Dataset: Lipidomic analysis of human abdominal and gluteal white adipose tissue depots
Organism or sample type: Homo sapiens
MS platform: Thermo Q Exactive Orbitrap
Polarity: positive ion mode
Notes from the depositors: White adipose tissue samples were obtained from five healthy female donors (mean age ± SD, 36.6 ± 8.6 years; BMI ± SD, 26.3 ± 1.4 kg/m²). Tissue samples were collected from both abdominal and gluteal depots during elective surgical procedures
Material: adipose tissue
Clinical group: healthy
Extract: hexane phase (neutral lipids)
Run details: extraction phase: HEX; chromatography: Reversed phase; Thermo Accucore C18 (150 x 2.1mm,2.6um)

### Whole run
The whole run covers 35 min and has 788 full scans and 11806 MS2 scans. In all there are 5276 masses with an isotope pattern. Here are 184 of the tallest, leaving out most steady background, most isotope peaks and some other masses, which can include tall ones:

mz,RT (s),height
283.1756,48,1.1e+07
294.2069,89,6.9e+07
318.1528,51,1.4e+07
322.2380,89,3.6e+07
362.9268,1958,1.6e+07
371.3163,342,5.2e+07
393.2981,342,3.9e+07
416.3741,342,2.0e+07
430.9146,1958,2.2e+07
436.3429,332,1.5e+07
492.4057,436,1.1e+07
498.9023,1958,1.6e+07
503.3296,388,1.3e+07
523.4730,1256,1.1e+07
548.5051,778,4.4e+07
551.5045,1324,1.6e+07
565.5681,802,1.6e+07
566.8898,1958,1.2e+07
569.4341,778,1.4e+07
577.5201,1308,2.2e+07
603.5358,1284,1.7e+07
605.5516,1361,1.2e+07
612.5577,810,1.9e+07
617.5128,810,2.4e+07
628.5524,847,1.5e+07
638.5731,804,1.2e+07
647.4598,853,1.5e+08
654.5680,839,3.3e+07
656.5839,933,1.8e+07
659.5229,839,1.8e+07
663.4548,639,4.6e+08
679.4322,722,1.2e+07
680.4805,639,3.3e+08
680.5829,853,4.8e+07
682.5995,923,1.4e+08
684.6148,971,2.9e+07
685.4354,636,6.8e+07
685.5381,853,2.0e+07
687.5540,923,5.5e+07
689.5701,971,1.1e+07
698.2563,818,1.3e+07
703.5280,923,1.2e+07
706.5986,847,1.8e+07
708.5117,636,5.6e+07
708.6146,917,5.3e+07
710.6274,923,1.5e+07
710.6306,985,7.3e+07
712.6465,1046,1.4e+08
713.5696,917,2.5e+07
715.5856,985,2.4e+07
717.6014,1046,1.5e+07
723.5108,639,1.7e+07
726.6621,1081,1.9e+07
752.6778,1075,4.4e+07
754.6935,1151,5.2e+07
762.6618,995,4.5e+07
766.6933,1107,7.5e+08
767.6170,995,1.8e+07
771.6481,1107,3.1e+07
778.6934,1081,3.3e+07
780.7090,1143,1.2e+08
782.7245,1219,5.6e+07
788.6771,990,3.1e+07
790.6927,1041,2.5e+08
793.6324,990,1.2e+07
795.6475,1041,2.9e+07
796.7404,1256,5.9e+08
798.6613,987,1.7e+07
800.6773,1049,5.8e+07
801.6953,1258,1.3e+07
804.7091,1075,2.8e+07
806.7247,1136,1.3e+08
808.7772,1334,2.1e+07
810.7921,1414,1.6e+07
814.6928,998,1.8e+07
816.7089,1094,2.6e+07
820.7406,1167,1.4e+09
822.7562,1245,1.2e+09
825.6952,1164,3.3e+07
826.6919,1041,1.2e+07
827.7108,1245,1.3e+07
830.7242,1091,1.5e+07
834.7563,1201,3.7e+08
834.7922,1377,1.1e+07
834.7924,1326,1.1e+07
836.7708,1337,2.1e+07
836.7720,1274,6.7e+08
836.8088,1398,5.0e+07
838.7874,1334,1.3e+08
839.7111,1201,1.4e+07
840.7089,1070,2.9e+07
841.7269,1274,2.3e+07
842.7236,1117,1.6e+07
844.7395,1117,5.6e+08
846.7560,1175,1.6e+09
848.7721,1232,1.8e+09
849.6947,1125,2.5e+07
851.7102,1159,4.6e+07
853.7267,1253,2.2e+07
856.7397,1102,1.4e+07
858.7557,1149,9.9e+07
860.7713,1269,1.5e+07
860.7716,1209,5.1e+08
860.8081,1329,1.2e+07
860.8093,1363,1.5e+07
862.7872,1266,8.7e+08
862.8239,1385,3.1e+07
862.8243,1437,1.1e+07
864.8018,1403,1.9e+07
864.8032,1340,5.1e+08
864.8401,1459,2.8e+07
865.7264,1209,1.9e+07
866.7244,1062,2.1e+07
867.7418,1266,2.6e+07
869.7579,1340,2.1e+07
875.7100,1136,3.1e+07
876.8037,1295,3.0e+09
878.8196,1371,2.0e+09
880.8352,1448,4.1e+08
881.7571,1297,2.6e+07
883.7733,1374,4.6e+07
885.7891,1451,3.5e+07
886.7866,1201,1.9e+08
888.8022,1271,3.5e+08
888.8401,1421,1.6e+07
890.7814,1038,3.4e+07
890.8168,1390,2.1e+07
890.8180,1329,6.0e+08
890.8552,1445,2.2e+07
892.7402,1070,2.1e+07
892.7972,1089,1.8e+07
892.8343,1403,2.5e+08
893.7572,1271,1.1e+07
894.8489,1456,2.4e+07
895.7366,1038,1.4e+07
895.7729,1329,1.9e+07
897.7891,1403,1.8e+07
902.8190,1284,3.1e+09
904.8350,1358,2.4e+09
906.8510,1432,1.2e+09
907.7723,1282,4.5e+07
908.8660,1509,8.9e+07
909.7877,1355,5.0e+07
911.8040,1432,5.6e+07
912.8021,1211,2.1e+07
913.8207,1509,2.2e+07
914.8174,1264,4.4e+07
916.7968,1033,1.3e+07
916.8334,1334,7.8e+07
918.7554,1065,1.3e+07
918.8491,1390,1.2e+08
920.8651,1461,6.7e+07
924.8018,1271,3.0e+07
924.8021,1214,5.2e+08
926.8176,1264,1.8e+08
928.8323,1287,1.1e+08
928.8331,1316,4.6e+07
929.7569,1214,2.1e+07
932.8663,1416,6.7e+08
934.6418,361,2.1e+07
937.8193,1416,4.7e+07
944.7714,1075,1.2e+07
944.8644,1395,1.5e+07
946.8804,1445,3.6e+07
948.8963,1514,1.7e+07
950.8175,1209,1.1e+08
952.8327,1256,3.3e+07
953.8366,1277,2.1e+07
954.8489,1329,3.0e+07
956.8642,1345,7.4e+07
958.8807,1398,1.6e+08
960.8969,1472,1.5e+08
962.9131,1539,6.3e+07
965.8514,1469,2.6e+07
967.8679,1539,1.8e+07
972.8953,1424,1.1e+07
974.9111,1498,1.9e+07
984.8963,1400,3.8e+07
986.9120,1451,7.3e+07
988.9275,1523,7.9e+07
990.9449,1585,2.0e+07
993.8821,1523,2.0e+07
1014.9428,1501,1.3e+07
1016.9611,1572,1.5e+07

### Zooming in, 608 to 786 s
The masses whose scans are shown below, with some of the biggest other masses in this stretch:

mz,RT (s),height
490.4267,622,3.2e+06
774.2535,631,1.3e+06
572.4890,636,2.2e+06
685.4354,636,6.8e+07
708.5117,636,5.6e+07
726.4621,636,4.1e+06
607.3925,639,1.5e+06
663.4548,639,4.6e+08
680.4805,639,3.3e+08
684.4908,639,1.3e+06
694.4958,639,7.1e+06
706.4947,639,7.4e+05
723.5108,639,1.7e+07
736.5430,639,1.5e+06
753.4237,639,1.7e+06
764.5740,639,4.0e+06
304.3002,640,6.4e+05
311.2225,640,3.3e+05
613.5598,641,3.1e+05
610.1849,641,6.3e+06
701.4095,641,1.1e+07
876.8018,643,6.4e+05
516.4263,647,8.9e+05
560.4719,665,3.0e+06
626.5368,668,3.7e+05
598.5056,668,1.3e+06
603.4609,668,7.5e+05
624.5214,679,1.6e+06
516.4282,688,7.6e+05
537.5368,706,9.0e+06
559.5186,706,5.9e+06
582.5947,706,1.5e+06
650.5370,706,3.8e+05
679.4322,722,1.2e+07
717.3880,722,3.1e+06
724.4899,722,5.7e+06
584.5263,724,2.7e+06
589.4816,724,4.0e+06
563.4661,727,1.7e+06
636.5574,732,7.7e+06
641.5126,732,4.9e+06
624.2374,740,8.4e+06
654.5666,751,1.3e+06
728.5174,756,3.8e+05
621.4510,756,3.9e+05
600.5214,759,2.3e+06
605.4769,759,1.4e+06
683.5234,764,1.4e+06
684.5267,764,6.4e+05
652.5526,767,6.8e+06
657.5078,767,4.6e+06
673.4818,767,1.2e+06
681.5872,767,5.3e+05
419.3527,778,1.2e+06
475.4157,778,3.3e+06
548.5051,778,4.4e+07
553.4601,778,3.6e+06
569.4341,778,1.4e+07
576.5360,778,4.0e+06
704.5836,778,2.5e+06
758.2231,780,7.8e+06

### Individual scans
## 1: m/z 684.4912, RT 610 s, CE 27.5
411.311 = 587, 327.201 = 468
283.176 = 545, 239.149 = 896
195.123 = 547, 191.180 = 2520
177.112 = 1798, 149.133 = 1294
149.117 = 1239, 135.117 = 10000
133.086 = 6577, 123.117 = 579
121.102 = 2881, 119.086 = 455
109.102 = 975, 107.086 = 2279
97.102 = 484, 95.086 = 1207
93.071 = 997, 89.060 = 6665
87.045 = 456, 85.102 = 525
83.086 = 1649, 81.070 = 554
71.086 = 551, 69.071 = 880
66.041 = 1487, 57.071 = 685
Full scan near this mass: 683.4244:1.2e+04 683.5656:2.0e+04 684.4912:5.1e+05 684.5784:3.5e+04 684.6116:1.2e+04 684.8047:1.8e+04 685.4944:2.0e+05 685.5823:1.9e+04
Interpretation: Ion C34H70NO12+, likely [M+NH4]+ of C34H66O12; structure open. (p = 0.70).
Annotated peaks: 57.071 C4H9+; 69.071 C5H9+; 71.086 C5H11+; 81.070 C6H9+; 83.086 C6H11+; 85.102 C6H13+; 87.045 C4H7O2+; 89.060 C4H9O2+; 93.071 C7H9+; 95.086 C7H11+; 97.102 C7H13+; 107.086 C8H11+; 109.102 C8H13+; 119.086 C9H11+; 133.086 C6H13O3+; 149.117 C7H17O3+; 149.133 C11H17+; 177.112 C8H17O4+; 191.180 C14H23+; 195.123 C8H19O5+; 283.176 C12H27O7+
Candidates for C34H66O12 [M+NH4]+, with the chance of each: CC(C)CC(C)(C#CC(C)(CC(C)C)OCCOCCOCCOCCOCCO)OCCOCCOCCOCCOCCO: 35%; other: 65%

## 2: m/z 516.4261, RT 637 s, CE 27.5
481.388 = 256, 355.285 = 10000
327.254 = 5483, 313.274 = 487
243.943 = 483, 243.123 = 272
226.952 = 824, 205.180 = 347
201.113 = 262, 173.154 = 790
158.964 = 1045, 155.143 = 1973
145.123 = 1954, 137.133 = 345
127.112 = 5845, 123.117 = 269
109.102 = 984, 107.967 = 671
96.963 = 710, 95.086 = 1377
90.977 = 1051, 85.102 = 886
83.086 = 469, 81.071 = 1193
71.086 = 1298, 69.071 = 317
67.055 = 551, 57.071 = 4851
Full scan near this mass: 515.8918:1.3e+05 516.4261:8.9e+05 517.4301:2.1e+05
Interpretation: Ion C29H58NO6+, likely [M+NH4]+ of C29H54O6; structure open. (p = 0.99). Likely class: Glycerolipids.
Annotated peaks: 57.071 C4H9+; 67.055 C5H7+; 71.086 C5H11+; 81.071 C6H9+; 83.086 C6H11+; 85.102 C6H13+; 95.086 C7H11+; 109.102 C8H13+; 127.112 C8H15O+; 145.123 C8H17O2+; 155.143 C10H19O+; 173.154 C10H21O2+; 313.274 C19H37O3+; 327.254 C19H35O4+ loss of C10H23NO2; 355.285 C21H39O4+ loss of C8H19NO2

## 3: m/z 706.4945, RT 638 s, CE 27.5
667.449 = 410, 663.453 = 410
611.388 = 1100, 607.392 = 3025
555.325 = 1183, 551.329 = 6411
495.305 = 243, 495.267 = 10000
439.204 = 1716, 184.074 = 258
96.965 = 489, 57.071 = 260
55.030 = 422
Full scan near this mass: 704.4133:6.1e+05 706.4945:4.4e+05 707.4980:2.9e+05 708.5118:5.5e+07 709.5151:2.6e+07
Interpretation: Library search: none. Tentative formulas, best first: C46H64N3O3+, score 0.11.

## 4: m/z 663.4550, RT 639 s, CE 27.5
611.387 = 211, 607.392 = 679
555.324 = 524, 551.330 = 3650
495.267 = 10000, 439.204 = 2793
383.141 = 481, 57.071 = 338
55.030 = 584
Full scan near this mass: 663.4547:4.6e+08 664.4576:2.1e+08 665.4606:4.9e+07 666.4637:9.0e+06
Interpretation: C42H63O4P, seen as [M+H]+. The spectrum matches Tris(2,4-di-tert-butylphenyl)phosphate, CC(C)(C)c1ccc(OP(=O)(Oc2ccc(C(C)(C)C)cc2C(C)(C)C)Oc2ccc(C(C)(C)C)cc2C(C)(C)C)c(C(C)(C)C)c1 (MSI level 2). (Organic phosphoric acids and derivatives).
Annotated peaks: 439.204 C26H32O4P+; 495.267 C30H40O4P+ loss of C12H24; 551.330 C34H48O4P+ loss of C8H16; 607.392 C38H56O4P+ loss of C4H8

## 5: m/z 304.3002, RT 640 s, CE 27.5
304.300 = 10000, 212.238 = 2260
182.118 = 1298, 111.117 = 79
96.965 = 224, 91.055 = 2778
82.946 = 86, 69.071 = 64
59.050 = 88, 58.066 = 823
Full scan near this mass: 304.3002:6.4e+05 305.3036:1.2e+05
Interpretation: [M]+ of C21H38N: Benzododecinium, CCCCCCCCCCCC[N+](C)(C)Cc1ccccc1, or an isomer much like it. (p = 0.99). Likely class: Benzene and substituted derivatives.
Annotated peaks: 58.066 C3H8N+; 91.055 C7H7+; 212.238 C14H30N+ loss of C7H8; 304.300 C21H38N+ (precursor)

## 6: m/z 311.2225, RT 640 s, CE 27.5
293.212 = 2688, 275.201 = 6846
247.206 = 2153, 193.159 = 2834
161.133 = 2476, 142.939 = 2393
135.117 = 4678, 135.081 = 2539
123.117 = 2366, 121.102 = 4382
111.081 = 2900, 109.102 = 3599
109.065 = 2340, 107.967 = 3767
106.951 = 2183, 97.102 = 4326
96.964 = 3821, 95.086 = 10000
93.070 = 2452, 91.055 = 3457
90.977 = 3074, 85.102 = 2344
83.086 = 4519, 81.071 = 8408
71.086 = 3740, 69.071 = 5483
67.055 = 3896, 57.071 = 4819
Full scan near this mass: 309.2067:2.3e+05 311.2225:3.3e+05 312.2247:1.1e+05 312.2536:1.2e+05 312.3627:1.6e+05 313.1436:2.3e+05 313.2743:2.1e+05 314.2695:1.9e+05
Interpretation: The ion is C18H31O4+. (p = 1.00).
Annotated peaks: 57.071 C4H9+; 67.055 C5H7+; 69.071 C5H9+; 71.086 C5H11+; 81.071 C6H9+; 83.086 C6H11+; 85.102 C6H13+; 91.055 C7H7+; 93.070 C7H9+; 95.086 C7H11+; 97.102 C7H13+; 109.065 C7H9O+; 109.102 C8H13+; 111.081 C7H11O+; 135.081 C9H11O+ loss of C9H20O3; 161.133 C12H17+ loss of C6H14O4; 193.159 C13H21O+ loss of C5H10O3; 293.212 C18H29O3+ loss of H2O

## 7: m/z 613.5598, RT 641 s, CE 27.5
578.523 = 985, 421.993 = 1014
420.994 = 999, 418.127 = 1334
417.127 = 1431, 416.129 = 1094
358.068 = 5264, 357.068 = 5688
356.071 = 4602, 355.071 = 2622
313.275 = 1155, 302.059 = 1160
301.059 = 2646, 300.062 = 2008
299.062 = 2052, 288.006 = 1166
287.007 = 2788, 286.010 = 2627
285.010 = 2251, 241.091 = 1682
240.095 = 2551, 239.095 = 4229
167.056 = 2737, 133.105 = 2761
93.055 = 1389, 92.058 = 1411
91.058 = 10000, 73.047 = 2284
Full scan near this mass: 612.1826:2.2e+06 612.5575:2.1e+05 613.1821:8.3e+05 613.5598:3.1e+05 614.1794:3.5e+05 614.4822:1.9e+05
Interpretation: The ion is C37H74NO5+. What was isolated is the M+1 isotope of that ion. The spectrum may be mixed.

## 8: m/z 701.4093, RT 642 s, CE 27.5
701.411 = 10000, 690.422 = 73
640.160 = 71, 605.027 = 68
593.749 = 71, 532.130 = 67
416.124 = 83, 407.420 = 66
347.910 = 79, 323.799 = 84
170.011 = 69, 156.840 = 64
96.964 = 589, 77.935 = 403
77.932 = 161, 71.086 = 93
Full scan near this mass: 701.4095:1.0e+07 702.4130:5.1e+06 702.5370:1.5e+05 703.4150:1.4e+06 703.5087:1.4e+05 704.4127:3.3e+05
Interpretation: Elutes with scan 4, and together they fit one molecule, C42H63O4P, as [M+H]+ there and [M+K]+ here. The ion is then C42H63KO4P+.

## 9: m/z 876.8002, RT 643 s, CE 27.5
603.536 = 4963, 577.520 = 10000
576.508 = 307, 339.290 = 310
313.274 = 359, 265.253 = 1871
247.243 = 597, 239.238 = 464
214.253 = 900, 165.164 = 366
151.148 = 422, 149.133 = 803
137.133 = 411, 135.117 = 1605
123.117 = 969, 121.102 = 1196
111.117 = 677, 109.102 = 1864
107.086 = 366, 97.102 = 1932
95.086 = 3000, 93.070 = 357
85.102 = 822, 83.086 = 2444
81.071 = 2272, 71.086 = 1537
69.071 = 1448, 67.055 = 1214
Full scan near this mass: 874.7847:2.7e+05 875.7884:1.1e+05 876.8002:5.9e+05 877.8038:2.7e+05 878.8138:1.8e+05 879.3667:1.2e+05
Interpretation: [M+NH4]+ of TG 52:2, C55H102O6 (rule-based lipid annotation). Only the total of carbons and double bonds is known.
Annotated peaks: 67.055 C5H7+; 69.071 C5H9+; 71.086 C5H11+; 81.071 C6H9+; 83.086 C6H11+; 85.102 C6H13+; 95.086 C7H11+; 97.102 C7H13+; 109.102 C8H13+; 111.117 C8H15+; 137.133 C10H17+; 149.133 C11H17+; 151.148 C11H19+; 214.253 C14H32N+; 239.238 C16H31O+; 247.243 C18H31+; 265.253 C18H33O+; 577.520 C37H69O4+; 603.536 C39H71O4+

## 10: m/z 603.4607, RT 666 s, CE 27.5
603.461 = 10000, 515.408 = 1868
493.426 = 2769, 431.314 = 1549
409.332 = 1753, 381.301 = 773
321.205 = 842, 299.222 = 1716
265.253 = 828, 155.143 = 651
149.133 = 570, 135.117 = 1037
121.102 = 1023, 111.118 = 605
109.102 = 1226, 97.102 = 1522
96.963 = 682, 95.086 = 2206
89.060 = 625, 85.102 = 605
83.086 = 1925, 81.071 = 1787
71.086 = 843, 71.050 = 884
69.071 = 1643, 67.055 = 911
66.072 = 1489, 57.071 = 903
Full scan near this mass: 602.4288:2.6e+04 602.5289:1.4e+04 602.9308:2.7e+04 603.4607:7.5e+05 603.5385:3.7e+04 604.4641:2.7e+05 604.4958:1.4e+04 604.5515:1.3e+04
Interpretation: Ion formula probably C35H64NaO6+.
Annotated peaks: 57.071 C4H9+; 67.055 C5H7+; 69.071 C5H9+; 71.050 C4H7O+; 71.086 C5H11+; 81.071 C6H9+; 83.086 C6H11+; 85.102 C6H13+; 95.086 C7H11+; 97.102 C7H13+; 109.102 C8H13+; 111.118 C8H15+; 149.133 C11H17+; 155.143 C10H19O+; 265.253 C18H33O+; 299.222 C17H31O4+; 321.205 C17H30NaO4+; 381.301 C23H41O4+; 431.314 C25H44NaO4+ loss of C10H20O2; 515.408 C31H56NaO4+ loss of C4H8O2; 603.461 C35H64NaO6+ (precursor)

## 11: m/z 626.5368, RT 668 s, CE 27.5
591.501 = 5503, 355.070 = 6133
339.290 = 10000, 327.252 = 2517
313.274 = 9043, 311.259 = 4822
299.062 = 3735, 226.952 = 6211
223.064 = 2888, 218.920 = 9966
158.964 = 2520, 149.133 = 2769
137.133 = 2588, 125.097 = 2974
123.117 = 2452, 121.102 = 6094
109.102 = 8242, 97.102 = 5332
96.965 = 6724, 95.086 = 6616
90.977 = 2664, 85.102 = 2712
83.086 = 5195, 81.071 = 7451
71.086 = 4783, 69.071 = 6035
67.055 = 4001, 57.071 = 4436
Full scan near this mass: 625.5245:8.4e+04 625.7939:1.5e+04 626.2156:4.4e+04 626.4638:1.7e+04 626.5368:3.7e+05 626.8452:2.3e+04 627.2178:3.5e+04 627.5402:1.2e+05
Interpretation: The ion is C37H72NO6+. (p = 0.98). Likely class: Glycerolipids.
Annotated peaks: 57.071 C4H9+; 67.055 C5H7+; 69.071 C5H9+; 71.086 C5H11+; 81.071 C6H9+; 83.086 C6H11+; 85.102 C6H13+; 95.086 C7H11+; 97.102 C7H13+; 109.102 C8H13+; 125.097 C8H13O+; 137.133 C10H17+; 149.133 C11H17+; 311.259 C19H35O3+; 313.274 C19H37O3+; 339.290 C21H39O3+; 591.501 C37H67O5+ loss of H2O + NH3

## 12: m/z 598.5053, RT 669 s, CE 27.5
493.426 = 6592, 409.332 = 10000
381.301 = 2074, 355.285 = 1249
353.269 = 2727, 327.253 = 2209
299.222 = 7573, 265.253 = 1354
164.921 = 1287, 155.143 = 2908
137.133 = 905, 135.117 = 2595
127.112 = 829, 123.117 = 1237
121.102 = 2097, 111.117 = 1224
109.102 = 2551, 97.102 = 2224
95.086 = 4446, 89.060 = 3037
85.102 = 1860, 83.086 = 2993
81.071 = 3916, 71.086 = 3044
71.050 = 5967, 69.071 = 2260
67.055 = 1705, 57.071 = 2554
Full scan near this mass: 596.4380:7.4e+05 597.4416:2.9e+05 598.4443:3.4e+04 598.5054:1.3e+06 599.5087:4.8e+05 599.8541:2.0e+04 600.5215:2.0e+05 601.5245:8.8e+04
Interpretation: Lipid: TG 32:1 (C35H64O6, [M+NH4]+). Only the total of carbons and double bonds is known.
Annotated peaks: 57.071 C4H9+; 67.055 C5H7+; 69.071 C5H9+; 71.050 C4H7O+; 71.086 C5H11+; 81.071 C6H9+; 83.086 C6H11+; 85.102 C6H13+; 95.086 C7H11+; 97.102 C7H13+; 109.102 C8H13+; 111.117 C8H15+; 127.112 C8H15O+; 137.133 C10H17+; 155.143 C10H19O+; 265.253 C18H33O+; 299.222 C17H31O4+; 355.285 C21H39O4+; 381.301 C23H41O4+; 409.332 C25H45O4+ loss of C10H23NO2; 493.426 C31H57O4+ loss of C4H11NO2

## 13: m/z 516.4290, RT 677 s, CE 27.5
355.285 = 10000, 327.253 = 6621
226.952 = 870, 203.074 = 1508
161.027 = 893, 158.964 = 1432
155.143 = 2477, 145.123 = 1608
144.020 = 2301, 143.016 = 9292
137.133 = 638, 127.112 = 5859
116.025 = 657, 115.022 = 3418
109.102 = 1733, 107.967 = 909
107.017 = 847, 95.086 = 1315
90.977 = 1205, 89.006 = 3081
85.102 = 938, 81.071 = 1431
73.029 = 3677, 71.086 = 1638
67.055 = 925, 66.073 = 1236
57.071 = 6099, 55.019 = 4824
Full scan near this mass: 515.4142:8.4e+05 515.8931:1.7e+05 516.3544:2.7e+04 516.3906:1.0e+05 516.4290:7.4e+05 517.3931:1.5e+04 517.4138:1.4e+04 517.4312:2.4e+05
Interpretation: Ion formula probably C29H58NO6+.
Annotated peaks: 55.019 C3H3O+; 57.071 C4H9+; 67.055 C5H7+; 71.086 C5H11+; 73.029 C3H5O2+; 81.071 C6H9+; 85.102 C6H13+; 95.086 C7H11+; 109.102 C8H13+; 127.112 C8H15O+; 137.133 C10H17+; 145.123 C8H17O2+; 155.143 C10H19O+; 327.253 C19H35O4+ loss of C10H23NO2; 355.285 C21H39O4+ loss of C8H19NO2

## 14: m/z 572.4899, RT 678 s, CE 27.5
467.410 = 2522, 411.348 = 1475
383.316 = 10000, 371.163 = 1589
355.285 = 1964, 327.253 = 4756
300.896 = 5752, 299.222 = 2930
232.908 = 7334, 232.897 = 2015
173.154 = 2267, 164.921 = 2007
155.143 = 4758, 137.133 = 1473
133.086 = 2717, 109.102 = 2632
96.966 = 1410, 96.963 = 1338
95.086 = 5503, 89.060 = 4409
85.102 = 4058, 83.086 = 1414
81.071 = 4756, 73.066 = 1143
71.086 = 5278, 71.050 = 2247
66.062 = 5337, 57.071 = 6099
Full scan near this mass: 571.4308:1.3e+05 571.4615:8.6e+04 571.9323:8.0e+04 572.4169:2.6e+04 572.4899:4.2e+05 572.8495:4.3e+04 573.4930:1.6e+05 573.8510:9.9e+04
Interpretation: Level 3: TG 30:0 | C33H62O6 | [M+NH4]+. Only the total of carbons and double bonds is known.
Annotated peaks: 57.071 C4H9+; 71.050 C4H7O+; 71.086 C5H11+; 73.066 C4H9O+; 81.071 C6H9+; 83.086 C6H11+; 85.102 C6H13+; 95.086 C7H11+; 109.102 C8H13+; 137.133 C10H17+; 155.143 C10H19O+; 173.154 C10H21O2+; 355.285 C21H39O4+; 383.316 C23H43O4+ loss of C10H23NO2; 411.348 C25H47O4+ loss of C8H19NO2

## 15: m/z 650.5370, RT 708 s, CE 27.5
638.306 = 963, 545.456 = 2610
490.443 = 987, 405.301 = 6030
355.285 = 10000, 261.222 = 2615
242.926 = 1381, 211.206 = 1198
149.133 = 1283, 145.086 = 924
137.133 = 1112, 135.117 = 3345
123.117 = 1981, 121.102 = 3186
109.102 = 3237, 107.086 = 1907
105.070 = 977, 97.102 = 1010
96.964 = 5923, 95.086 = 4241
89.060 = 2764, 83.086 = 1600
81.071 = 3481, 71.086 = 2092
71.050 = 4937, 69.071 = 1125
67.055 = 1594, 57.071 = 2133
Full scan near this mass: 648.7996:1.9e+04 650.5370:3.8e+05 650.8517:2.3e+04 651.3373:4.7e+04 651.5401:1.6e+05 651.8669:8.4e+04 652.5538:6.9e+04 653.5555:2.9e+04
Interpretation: Ion formula probably C37H73NNaO6+. Another ion of the same compound would help confirm this. (p = 0.83).
Annotated peaks: 57.071 C4H9+; 67.055 C5H7+; 69.071 C5H9+; 71.050 C4H7O+; 71.086 C5H11+; 81.071 C6H9+; 83.086 C6H11+; 95.086 C7H11+; 97.102 C7H13+; 105.070 C8H9+; 107.086 C8H11+; 109.102 C8H13+; 137.133 C10H17+; 145.086 C7H13O3+; 149.133 C11H17+; 211.206 C14H27O+; 261.222 C18H29O+; 405.301 C23H42NaO4+; 545.456 C33H62NaO4+ loss of C4H11NO2

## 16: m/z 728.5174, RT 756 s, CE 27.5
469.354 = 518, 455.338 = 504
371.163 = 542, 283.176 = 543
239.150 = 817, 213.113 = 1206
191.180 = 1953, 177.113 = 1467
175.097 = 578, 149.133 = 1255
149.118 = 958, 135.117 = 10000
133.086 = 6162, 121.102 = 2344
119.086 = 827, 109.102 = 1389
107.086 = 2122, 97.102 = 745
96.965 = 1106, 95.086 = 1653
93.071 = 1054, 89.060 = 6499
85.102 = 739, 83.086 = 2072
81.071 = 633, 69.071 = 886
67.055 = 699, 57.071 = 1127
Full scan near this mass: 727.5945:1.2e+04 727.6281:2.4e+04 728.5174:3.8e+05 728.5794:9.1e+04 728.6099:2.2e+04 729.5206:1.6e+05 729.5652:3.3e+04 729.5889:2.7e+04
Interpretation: Ion formula probably C36H74NO13+. This spectrum alone may not be enough to confirm it. (p = 0.81).
Annotated peaks: 57.071 C4H9+; 67.055 C5H7+; 69.071 C5H9+; 81.071 C6H9+; 83.086 C6H11+; 85.102 C6H13+; 89.060 C4H9O2+; 93.071 C7H9+; 95.086 C7H11+; 97.102 C7H13+; 107.086 C8H11+; 109.102 C8H13+; 119.086 C9H11+; 133.086 C6H13O3+; 149.118 C7H17O3+; 149.133 C11H17+; 175.097 C8H15O4+; 177.113 C8H17O4+; 191.180 C14H23+; 213.113 C11H17O4+; 239.150 C10H23O6+; 283.176 C12H27O7+
Candidates for C36H70O13 [M+NH4]+, with the chance of each: CCCCCCCCCC(=O)OCCOCCOCCOCCOCCOCCOCCOCCOCCOCCOC(=O)CCCCC: 12%; CCCCC(CC)C(=O)OCCOCCOCCOCCOCCOCCOCCOCCOCCOCCOC(=O)C(CC)CCCC: 8%; CCCCCCCC(=O)OCCOCCOCCOCCOCCOCCOCCOCCOCCOCCOC(=O)C(CC)CCCC: 4%; other: 76%

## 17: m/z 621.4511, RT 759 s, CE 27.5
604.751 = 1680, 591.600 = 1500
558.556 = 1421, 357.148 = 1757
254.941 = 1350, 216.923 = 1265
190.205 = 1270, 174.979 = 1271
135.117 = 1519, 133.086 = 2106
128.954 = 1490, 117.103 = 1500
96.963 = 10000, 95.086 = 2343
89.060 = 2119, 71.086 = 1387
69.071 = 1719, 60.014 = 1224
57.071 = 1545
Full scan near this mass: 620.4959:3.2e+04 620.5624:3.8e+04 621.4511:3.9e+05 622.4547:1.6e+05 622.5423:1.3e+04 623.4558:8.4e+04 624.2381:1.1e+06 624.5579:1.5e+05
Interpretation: The ion is C35H66KO6+. Another ion of the same compound would help confirm this. Much of the strong signal is not assigned to this ion.

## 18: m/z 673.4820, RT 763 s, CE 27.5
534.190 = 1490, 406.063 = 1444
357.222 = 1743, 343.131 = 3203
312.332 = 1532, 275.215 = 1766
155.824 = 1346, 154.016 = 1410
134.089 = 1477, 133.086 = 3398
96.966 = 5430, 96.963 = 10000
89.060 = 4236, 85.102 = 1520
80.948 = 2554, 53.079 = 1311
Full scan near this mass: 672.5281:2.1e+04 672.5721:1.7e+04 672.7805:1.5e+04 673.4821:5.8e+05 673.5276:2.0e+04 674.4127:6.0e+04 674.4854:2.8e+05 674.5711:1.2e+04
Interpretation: The ion is C39H70KO6+. Another ion of the same compound would help confirm this. Much of the strong signal is not assigned to this ion.

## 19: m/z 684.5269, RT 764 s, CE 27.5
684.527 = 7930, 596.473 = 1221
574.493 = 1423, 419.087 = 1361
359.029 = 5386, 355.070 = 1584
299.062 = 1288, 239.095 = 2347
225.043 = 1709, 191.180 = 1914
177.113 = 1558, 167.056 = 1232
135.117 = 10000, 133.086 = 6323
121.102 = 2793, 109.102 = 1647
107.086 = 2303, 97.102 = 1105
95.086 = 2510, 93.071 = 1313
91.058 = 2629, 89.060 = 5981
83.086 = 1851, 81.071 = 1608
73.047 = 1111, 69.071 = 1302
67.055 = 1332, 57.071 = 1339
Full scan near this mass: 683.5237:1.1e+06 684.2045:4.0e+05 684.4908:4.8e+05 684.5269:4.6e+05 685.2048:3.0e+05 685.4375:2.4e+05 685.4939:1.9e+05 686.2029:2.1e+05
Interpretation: Ion formula probably C41H72NaO6+. The spectrum may be mixed.

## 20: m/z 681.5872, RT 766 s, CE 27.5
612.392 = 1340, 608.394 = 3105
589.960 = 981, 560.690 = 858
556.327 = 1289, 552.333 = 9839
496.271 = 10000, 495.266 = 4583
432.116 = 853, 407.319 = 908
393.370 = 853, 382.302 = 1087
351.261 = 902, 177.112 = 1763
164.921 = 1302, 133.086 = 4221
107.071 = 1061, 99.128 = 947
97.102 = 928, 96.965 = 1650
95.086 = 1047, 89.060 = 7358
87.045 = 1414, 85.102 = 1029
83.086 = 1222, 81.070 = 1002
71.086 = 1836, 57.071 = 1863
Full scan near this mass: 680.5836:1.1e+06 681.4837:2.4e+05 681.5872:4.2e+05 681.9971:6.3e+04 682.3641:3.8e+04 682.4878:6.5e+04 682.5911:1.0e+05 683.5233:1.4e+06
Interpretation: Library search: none. Formula: undetermined. Fragments with one fitting formula: 133.086 C6H13O3+, 107.071 C4H11O3+, 97.102 C7H13+, 95.086 C7H11+, 89.060 C4H9O2+, 87.045 C4H7O2+, 85.102 C6H13+, 83.086 C6H11+, 81.070 C6H9+, 71.086 C5H11+.

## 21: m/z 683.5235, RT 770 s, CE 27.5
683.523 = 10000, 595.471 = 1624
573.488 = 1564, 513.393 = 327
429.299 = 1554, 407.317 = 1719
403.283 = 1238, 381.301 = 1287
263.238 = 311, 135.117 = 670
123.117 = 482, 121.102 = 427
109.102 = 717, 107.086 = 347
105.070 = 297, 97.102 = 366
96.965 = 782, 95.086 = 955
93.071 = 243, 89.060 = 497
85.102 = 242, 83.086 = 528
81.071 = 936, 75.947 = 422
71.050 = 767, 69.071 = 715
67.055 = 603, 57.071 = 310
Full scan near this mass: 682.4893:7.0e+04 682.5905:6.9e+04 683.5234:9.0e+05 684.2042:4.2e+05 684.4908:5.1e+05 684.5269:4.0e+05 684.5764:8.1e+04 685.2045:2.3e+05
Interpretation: Ion C41H72NaO6+, likely [M+Na]+ of C41H72O6; structure open. (p = 0.89). Likely class: Glycerolipids.
Annotated peaks: 57.071 C4H9+; 67.055 C5H7+; 69.071 C5H9+; 71.050 C4H7O+; 81.071 C6H9+; 83.086 C6H11+; 85.102 C6H13+; 93.071 C7H9+; 95.086 C7H11+; 97.102 C7H13+; 105.070 C8H9+; 107.086 C8H11+; 109.102 C8H13+; 263.238 C18H31O+; 381.301 C23H41O4+; 403.283 C23H40NaO4+; 429.299 C25H42NaO4+; 513.393 C31H54NaO4+ loss of C10H18O2; 573.488 C35H66NaO4+ loss of C6H6O2; 595.471 C37H64NaO4+ loss of C4H8O2; 683.523 C41H72NaO6+ (precursor)

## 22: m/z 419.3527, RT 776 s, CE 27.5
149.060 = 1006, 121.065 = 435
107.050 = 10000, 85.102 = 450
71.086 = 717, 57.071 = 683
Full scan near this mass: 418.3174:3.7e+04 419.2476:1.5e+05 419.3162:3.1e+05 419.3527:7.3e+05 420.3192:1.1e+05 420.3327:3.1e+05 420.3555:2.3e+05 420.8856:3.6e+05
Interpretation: The ion is C27H47O3+. (p = 1.00). Likely class: Fatty Acyls.
Annotated peaks: 57.071 C4H9+; 71.086 C5H11+; 85.102 C6H13+; 107.050 C7H7O+; 121.065 C8H9O+; 149.060 C9H9O2+

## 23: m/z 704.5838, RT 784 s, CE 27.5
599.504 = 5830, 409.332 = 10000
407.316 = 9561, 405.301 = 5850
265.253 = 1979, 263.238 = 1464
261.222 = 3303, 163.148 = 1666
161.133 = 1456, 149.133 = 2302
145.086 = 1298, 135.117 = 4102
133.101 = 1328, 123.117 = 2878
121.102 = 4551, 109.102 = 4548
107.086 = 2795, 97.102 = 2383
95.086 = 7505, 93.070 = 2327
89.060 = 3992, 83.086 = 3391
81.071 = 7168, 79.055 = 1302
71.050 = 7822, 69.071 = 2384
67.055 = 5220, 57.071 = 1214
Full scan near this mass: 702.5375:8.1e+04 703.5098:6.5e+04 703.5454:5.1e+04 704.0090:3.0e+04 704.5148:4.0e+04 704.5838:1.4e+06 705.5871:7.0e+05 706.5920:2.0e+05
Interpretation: Ion C43H78NO6+, likely [M+NH4]+ of C43H74O6; structure open. (p = 0.98). Likely class: Glycerolipids.
Annotated peaks: 57.071 C4H9+; 67.055 C5H7+; 69.071 C5H9+; 71.050 C4H7O+; 79.055 C6H7+; 81.071 C6H9+; 83.086 C6H11+; 93.070 C7H9+; 95.086 C7H11+; 97.102 C7H13+; 107.086 C8H11+; 109.102 C8H13+; 133.101 C10H13+; 145.086 C7H13O3+; 149.133 C11H17+; 161.133 C12H17+; 163.148 C12H19+; 261.222 C18H29O+; 263.238 C18H31O+; 265.253 C18H33O+; 405.301 C25H41O4+; 407.316 C25H43O4+; 409.332 C25H45O4+

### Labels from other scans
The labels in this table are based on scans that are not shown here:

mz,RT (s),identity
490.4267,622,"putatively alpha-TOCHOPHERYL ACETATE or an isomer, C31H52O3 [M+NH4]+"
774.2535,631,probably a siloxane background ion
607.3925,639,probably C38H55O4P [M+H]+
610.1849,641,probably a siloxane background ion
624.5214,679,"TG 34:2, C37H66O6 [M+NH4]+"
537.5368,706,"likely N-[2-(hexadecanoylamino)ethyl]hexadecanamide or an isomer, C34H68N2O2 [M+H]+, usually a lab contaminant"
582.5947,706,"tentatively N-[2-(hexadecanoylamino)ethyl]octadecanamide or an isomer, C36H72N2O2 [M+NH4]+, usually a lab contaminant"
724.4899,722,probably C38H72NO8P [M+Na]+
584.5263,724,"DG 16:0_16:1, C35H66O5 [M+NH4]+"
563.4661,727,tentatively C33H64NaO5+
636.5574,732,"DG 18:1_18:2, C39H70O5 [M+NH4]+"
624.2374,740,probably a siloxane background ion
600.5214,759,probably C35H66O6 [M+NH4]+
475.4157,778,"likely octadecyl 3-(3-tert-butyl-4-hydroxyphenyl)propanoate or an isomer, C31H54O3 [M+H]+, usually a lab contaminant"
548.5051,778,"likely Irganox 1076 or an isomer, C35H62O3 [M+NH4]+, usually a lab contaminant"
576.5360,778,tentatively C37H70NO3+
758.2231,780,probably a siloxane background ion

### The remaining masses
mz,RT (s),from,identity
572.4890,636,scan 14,"TG 30:0, C33H62O6 [M+NH4]+"
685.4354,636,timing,"probably [M+Na]+ of the molecule that gives 663.4548 (putatively Tris(2,4-di-tert-butylphenyl)phosphate), usually a lab contaminant"
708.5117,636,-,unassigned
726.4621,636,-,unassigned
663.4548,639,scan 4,"putatively Tris(2,4-di-tert-butylphenyl)phosphate, C42H63O4P [M+H]+, usually a lab contaminant"
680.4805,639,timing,"probably [M+NH4]+ of the molecule that gives 663.4548 (putatively Tris(2,4-di-tert-butylphenyl)phosphate), usually a lab contaminant"
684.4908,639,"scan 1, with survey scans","probably an isotope peak of 680.4805, and not the ion that its scan alone suggests"
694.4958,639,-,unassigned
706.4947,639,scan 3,unassigned
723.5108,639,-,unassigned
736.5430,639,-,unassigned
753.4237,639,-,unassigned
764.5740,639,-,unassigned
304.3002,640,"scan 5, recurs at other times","Benzododecinium or an isomer, C21H38N [M]+, usually a lab contaminant (perhaps background, or a peak's tail)"
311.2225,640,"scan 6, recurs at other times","C18H31O4+ (perhaps background, or a peak's tail)"
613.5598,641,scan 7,perhaps an isotope peak of C37H74NO5+
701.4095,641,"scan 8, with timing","probably [M+K]+ of the molecule that gives 663.4548 (putatively Tris(2,4-di-tert-butylphenyl)phosphate), usually a lab contaminant"
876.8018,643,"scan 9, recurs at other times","TG 52:2, C55H102O6 [M+NH4]+ (perhaps background, or a peak's tail)"
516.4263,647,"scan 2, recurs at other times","probably C29H54O6 [M+NH4]+ (perhaps background, or a peak's tail)"
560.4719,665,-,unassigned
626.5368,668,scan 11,C37H72NO6+
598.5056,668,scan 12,"TG 32:1, C35H64O6 [M+NH4]+"
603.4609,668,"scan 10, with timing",probably [M+Na]+ of the molecule that gives 598.5056 (TG 32:1)
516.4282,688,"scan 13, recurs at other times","tentatively C29H58NO6+ (perhaps background, or a peak's tail)"
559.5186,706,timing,"probably [M+Na]+ of the molecule that gives 537.5368 (likely N-[2-(hexadecanoylamino)ethyl]hexadecanamide or an isomer), usually a lab contaminant"
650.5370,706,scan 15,tentatively C37H73NNaO6+
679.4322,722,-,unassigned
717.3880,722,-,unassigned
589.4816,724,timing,probably [M+Na]+ of the molecule that gives 584.5263 (DG 16:0_16:1)
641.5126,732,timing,probably [M+Na]+ of the molecule that gives 636.5574 (DG 18:1_18:2)
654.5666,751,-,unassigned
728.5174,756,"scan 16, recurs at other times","tentatively C36H74NO13+ (perhaps background, or a peak's tail)"
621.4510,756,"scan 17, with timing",probably [M+K]+ of the molecule that gives 600.5214 (C35H66O6)
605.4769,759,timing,probably [M+Na]+ of the molecule that gives 600.5214 (C35H66O6)
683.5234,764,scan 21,probably C41H72O6 [M+Na]+
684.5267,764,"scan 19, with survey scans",probably an isotope peak of 683.5234
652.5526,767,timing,probably [M+NH4]+ of the molecule that gives 673.4818 (C39H70O6)
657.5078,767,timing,probably [M+Na]+ of the molecule that gives 673.4818 (C39H70O6)
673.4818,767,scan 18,"probably C39H70KO6+ (the spectrum may be mixed), which with 657.5078 and 652.5526 fits [M+K]+ of C39H70O6"
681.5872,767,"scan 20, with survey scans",probably an isotope peak of 680.5834
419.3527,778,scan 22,C27H47O3+
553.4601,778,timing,"probably [M+Na]+ of the molecule that gives 548.5051 (likely Irganox 1076 or an isomer), usually a lab contaminant"
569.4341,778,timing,"probably [M+K]+ of the molecule that gives 548.5051 (likely Irganox 1076 or an isomer), usually a lab contaminant"
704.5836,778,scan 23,probably C43H74O6 [M+NH4]+

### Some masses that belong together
- At 639 s, 4 masses probably come from one molecule, putatively Tris(2,4-di-tert-butylphenyl)phosphate (C42H63O4P), usually a lab contaminant: 663.4548 [M+H]+, 685.4354 [M+Na]+, 680.4805 [M+NH4]+ and 701.4095 [M+K]+.
- At 668 s, 2 masses probably come from one molecule, TG 32:1 (C35H64O6): 598.5056 [M+NH4]+ and 603.4609 [M+Na]+.
- At 706 s, 2 masses probably come from one molecule, likely N-[2-(hexadecanoylamino)ethyl]hexadecanamide or an isomer (C34H68N2O2), usually a lab contaminant: 537.5368 [M+H]+ and 559.5186 [M+Na]+.
- At 724 s, 2 masses probably come from one molecule, DG 16:0_16:1 (C35H66O5): 584.5263 [M+NH4]+ and 589.4816 [M+Na]+.
- At 732 s, 2 masses probably come from one molecule, DG 18:1_18:2 (C39H70O5): 636.5574 [M+NH4]+ and 641.5126 [M+Na]+.
- At 759 s, 3 masses probably come from one molecule, C35H66O6: 600.5214 [M+NH4]+, 605.4769 [M+Na]+ and 621.4510 [M+K]+.
- At 767 s, 3 masses probably come from one molecule, C39H70O6: 673.4818 [M+K]+, 657.5078 [M+Na]+ and 652.5526 [M+NH4]+.
- At 778 s, 3 masses probably come from one molecule, likely Irganox 1076 or an isomer (C35H62O3), usually a lab contaminant: 548.5051 [M+NH4]+, 553.4601 [M+Na]+ and 569.4341 [M+K]+.